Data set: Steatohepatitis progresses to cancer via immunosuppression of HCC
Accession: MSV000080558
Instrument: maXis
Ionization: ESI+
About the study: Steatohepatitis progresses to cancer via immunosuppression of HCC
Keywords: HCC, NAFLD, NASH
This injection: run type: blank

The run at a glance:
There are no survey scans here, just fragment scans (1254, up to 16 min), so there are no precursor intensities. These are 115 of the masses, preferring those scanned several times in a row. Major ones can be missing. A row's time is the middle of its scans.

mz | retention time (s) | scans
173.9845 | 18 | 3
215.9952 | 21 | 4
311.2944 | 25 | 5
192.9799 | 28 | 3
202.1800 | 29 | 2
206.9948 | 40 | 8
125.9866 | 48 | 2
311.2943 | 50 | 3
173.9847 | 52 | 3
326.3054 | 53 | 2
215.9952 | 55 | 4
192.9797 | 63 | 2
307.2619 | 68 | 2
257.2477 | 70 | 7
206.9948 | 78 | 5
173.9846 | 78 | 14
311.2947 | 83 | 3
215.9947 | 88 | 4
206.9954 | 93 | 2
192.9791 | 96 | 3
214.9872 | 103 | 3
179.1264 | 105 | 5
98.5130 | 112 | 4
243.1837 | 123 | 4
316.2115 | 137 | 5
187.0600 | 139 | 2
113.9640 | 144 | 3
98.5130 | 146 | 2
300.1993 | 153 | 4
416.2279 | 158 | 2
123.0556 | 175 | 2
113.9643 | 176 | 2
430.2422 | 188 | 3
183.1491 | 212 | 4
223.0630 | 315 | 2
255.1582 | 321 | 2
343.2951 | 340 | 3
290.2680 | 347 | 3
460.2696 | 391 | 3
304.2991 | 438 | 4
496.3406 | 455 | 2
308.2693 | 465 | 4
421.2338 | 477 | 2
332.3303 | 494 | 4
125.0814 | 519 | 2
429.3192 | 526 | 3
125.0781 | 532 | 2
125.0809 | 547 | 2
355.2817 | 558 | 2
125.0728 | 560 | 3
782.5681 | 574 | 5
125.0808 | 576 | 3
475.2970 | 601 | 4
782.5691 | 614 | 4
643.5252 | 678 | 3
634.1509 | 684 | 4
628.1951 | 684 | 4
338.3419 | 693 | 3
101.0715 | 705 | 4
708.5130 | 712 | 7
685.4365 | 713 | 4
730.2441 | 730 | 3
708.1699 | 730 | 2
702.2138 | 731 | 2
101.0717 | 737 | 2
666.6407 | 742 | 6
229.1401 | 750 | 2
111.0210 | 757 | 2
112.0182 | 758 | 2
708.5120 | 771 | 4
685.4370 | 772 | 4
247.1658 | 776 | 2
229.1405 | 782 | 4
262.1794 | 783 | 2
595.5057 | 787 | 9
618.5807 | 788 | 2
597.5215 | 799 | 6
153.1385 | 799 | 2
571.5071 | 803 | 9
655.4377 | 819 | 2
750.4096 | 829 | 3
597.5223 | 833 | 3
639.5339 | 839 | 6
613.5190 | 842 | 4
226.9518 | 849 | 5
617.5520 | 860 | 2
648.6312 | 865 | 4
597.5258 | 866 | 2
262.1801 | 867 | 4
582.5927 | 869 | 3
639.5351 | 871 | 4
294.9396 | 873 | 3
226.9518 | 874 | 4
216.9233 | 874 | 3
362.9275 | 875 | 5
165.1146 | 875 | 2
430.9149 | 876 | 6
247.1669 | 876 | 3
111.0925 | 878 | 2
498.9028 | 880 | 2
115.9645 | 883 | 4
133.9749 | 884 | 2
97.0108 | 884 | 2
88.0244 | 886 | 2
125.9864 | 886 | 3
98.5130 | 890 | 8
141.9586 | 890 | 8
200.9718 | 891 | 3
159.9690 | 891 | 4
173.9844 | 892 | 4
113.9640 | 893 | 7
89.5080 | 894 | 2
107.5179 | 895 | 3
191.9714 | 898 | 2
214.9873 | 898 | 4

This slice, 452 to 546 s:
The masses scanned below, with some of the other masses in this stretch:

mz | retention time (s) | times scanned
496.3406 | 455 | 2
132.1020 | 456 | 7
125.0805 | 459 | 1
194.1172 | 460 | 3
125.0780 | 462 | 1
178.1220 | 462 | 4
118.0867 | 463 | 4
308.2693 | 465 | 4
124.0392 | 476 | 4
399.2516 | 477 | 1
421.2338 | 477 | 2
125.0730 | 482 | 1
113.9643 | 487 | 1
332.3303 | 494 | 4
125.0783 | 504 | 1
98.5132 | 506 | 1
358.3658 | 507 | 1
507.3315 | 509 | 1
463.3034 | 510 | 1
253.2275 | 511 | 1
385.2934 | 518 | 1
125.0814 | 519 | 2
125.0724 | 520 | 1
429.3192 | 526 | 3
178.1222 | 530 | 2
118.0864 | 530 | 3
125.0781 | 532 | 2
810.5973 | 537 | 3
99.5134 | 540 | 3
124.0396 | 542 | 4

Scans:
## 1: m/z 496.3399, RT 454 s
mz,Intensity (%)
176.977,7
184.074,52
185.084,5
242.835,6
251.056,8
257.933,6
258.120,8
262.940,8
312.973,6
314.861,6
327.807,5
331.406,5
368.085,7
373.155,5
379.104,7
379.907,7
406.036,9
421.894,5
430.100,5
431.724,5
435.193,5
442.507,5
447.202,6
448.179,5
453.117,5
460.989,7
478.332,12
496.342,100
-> Best ion formula, uncertain: C24H51NO7P+.

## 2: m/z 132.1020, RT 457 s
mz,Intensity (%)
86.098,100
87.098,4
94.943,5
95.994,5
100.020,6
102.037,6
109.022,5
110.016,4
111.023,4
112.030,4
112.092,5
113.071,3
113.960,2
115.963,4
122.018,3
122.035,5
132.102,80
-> Ion C6H14NO2+, likely [M+H]+ of C6H13NO2; structure open. Estimated probability 0.88. Likely class: Carboxylic acids and derivatives.
Peak assignments:
  132.102: C6H14NO2+ (precursor)
  86.098: C5H12N+ (loss of CH2O2)
Candidates for C6H13NO2 [M+H]+, with the chance of each:
  Leucine, CC(C)CC(N)C(=O)O: 17%
  Isoleucine, CCC(C)C(N)C(=O)O: 4%
  none of these: 79%

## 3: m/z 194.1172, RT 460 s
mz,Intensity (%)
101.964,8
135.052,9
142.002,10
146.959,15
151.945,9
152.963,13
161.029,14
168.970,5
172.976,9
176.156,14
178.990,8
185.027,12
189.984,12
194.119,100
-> Best ion formula, uncertain: C11H16NO2+. A better scan would help confirm this.

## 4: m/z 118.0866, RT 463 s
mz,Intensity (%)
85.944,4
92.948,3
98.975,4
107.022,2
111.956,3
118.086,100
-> Best ion formula, uncertain: C5H12NO2+. A better scan would help confirm this.

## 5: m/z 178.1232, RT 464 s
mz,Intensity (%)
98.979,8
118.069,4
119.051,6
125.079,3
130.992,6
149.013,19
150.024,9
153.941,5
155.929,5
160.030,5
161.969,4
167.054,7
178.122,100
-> Best ion formula, uncertain: C11H16NO+. A better scan would help confirm this.

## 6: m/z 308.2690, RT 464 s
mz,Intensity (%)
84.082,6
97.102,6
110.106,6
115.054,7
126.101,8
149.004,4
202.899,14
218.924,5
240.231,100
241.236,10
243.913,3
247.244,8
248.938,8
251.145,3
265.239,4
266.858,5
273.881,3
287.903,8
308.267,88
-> Tentatively N-(3-imidazol-1-ylpropyl)dodecanamide, CCCCCCCCCCCC(=O)NCCCn1ccnc1 or a related isomer (C18H33N3O, [M+H]+). Estimated probability 0.58.
Peak assignments:
  308.267: C18H34N3O+ (precursor)
  240.231: C15H30NO+ (loss of C3H4N2)
  126.101: C6H12N3+
  115.054: C9H7+
  97.102: C7H13+
  84.082: C5H10N+

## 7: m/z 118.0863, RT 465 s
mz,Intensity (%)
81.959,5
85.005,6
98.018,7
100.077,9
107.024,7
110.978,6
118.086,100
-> The ion is C5H12NO2+.

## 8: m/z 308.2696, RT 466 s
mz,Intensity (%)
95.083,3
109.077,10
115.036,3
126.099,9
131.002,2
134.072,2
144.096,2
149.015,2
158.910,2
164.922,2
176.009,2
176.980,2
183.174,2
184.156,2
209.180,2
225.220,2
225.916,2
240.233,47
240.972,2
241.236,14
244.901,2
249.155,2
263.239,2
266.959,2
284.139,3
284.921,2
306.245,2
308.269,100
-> Best ion formula, uncertain: C18H34N3O+. Estimated probability 0.59.
Peak assignments:
  308.269: C18H34N3O+ (precursor)
  240.233: C15H30NO+ (loss of C3H4N2)
  225.220: C15H29O+ (loss of C3H5N3)
  134.072: C7H8N3+
  109.077: C6H9N2+
Candidates for C18H33N3O [M+H]+, with the chance of each:
  N-(3-imidazol-1-ylpropyl)dodecanamide, CCCCCCCCCCCC(=O)NCCCn1ccnc1: 45%
  none of these: 55%

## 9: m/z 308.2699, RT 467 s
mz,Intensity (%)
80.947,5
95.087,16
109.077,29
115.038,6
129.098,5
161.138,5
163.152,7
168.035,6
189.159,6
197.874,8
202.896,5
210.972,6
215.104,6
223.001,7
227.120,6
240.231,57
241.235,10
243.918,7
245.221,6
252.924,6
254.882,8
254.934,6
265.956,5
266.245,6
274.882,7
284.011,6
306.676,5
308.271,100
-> Best ion formula, uncertain: C18H34N3O+.

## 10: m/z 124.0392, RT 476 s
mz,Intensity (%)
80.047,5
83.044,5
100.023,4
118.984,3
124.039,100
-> Best ion formula, uncertain: C6H6NO2+.

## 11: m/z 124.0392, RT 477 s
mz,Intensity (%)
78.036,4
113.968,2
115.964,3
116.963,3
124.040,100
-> Best ion formula, uncertain: C6H6NO2+. A better scan would help confirm this.

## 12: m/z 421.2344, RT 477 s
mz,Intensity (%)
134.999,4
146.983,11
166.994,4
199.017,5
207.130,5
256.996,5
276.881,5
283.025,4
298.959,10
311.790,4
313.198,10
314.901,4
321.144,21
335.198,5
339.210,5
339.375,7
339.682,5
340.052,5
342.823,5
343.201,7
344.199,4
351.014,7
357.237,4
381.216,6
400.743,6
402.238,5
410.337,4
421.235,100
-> Tentatively Tri(butoxyethyl)phosphate, CCCCOCCOP(=O)(OCCOCCCC)OCCOCCCC (C18H39O7P, [M+Na]+).

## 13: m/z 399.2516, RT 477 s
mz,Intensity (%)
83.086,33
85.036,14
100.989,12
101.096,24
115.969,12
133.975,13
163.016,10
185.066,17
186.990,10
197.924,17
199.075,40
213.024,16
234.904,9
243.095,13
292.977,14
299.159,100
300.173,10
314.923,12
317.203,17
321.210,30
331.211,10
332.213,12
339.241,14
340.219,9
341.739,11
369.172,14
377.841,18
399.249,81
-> Elutes with scan 12, and together they fit one molecule, C18H39O7P, as [M+Na]+ there and [M+H]+ here. Tentatively Tri(butoxyethyl)phosphate, CCCCOCCOP(=O)(OCCOCCCC)OCCOCCCC (C18H39O7P, [M+H]+).

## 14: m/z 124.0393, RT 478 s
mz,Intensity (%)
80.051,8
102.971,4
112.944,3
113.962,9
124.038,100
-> The ion is C6H6NO2+. A better scan would help confirm this.

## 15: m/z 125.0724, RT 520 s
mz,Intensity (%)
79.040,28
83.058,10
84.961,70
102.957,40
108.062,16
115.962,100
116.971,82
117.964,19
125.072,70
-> Best ion formula, uncertain: C6H9N2O+. A better scan would help confirm this.

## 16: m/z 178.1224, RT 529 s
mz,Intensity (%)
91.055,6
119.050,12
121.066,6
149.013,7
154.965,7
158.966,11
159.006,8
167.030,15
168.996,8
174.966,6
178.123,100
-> The ion is C11H16NO+. A better scan would help confirm this.

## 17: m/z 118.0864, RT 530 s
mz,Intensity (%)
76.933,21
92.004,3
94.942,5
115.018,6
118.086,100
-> Best ion formula, uncertain: C5H12NO2+.

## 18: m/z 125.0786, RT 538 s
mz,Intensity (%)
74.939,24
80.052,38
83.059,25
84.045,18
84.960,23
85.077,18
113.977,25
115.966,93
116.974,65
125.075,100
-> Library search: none. Formula: undetermined.

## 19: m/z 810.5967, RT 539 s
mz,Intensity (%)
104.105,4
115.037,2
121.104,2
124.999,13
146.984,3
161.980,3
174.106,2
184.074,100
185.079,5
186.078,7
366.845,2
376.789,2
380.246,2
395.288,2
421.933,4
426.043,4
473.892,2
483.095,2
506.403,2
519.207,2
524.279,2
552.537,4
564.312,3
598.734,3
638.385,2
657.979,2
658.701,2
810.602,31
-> Ion C46H85NO8P+, likely [M+H]+ of C46H84NO8P; structure open. Estimated probability 0.90. Likely class: Glycerophospholipids. A better scan would help confirm this.
Peak assignments:
  810.602: C46H85NO8P+ (precursor)
  552.537: C35H70NO3+
  124.999: C2H6O4P+

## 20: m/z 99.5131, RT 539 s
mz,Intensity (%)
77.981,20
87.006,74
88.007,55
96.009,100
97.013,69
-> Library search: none. Formula: undetermined.

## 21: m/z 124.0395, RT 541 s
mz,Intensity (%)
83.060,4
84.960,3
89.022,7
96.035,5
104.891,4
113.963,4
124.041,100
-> Best ion formula, uncertain: C6H6NO2+. A better scan would help confirm this.

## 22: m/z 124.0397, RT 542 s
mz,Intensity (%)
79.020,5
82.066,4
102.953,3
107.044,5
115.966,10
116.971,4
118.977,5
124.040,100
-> Best ion formula, uncertain: C6H6NO2+. A better scan would help confirm this.

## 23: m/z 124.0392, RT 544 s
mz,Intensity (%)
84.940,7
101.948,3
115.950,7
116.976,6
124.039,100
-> Best ion formula, uncertain: C6H6NO2+. A better scan would help confirm this.

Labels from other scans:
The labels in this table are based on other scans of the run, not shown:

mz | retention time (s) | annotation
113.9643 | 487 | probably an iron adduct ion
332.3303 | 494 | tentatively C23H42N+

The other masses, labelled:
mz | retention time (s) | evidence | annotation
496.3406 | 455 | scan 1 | tentatively C24H51NO7P+
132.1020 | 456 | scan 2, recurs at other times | probably C6H13NO2 [M+H]+ (perhaps background, or a peak's tail)
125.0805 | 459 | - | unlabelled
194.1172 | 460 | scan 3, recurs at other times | tentatively C11H16NO2+ (perhaps background, or a peak's tail)
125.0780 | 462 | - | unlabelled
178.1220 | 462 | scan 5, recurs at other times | tentatively C11H16NO+ (perhaps background, or a peak's tail)
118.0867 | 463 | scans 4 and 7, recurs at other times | tentatively C5H12NO2+ (perhaps background, or a peak's tail)
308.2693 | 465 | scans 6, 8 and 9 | tentatively N-(3-imidazol-1-ylpropyl)dodecanamide or an isomer, C18H33N3O [M+H]+, usually a lab contaminant
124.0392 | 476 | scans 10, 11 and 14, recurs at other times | tentatively C6H6NO2+ (perhaps background, or a peak's tail)
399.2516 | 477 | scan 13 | tentatively Tri(butoxyethyl)phosphate, C18H39O7P [M+H]+, usually a lab contaminant
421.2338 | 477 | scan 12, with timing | probably [M+Na]+ of the molecule that gives 399.2516 (tentatively Tri(butoxyethyl)phosphate), usually a lab contaminant
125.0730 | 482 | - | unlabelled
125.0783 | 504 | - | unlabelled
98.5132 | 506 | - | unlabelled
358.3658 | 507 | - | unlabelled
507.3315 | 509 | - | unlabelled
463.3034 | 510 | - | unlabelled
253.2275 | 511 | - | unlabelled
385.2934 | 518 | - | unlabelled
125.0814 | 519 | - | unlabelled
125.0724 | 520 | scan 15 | tentatively C6H9N2O+
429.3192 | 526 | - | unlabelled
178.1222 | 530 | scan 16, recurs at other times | probably C11H16NO+ (perhaps background, or a peak's tail)
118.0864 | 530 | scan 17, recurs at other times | tentatively C5H12NO2+ (perhaps background, or a peak's tail)
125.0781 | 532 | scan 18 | unlabelled
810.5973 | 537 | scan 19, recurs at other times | probably C46H84NO8P [M+H]+ (perhaps background, or a peak's tail)
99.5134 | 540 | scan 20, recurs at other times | unlabelled (perhaps background, or a peak's tail)
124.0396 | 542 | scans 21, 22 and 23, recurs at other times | tentatively C6H6NO2+ (perhaps background, or a peak's tail)

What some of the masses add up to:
- At 477 s, 2 masses probably come from one molecule, tentatively Tri(butoxyethyl)phosphate (C18H39O7P), usually a lab contaminant: 399.2516 [M+H]+ and 421.2338 [M+Na]+.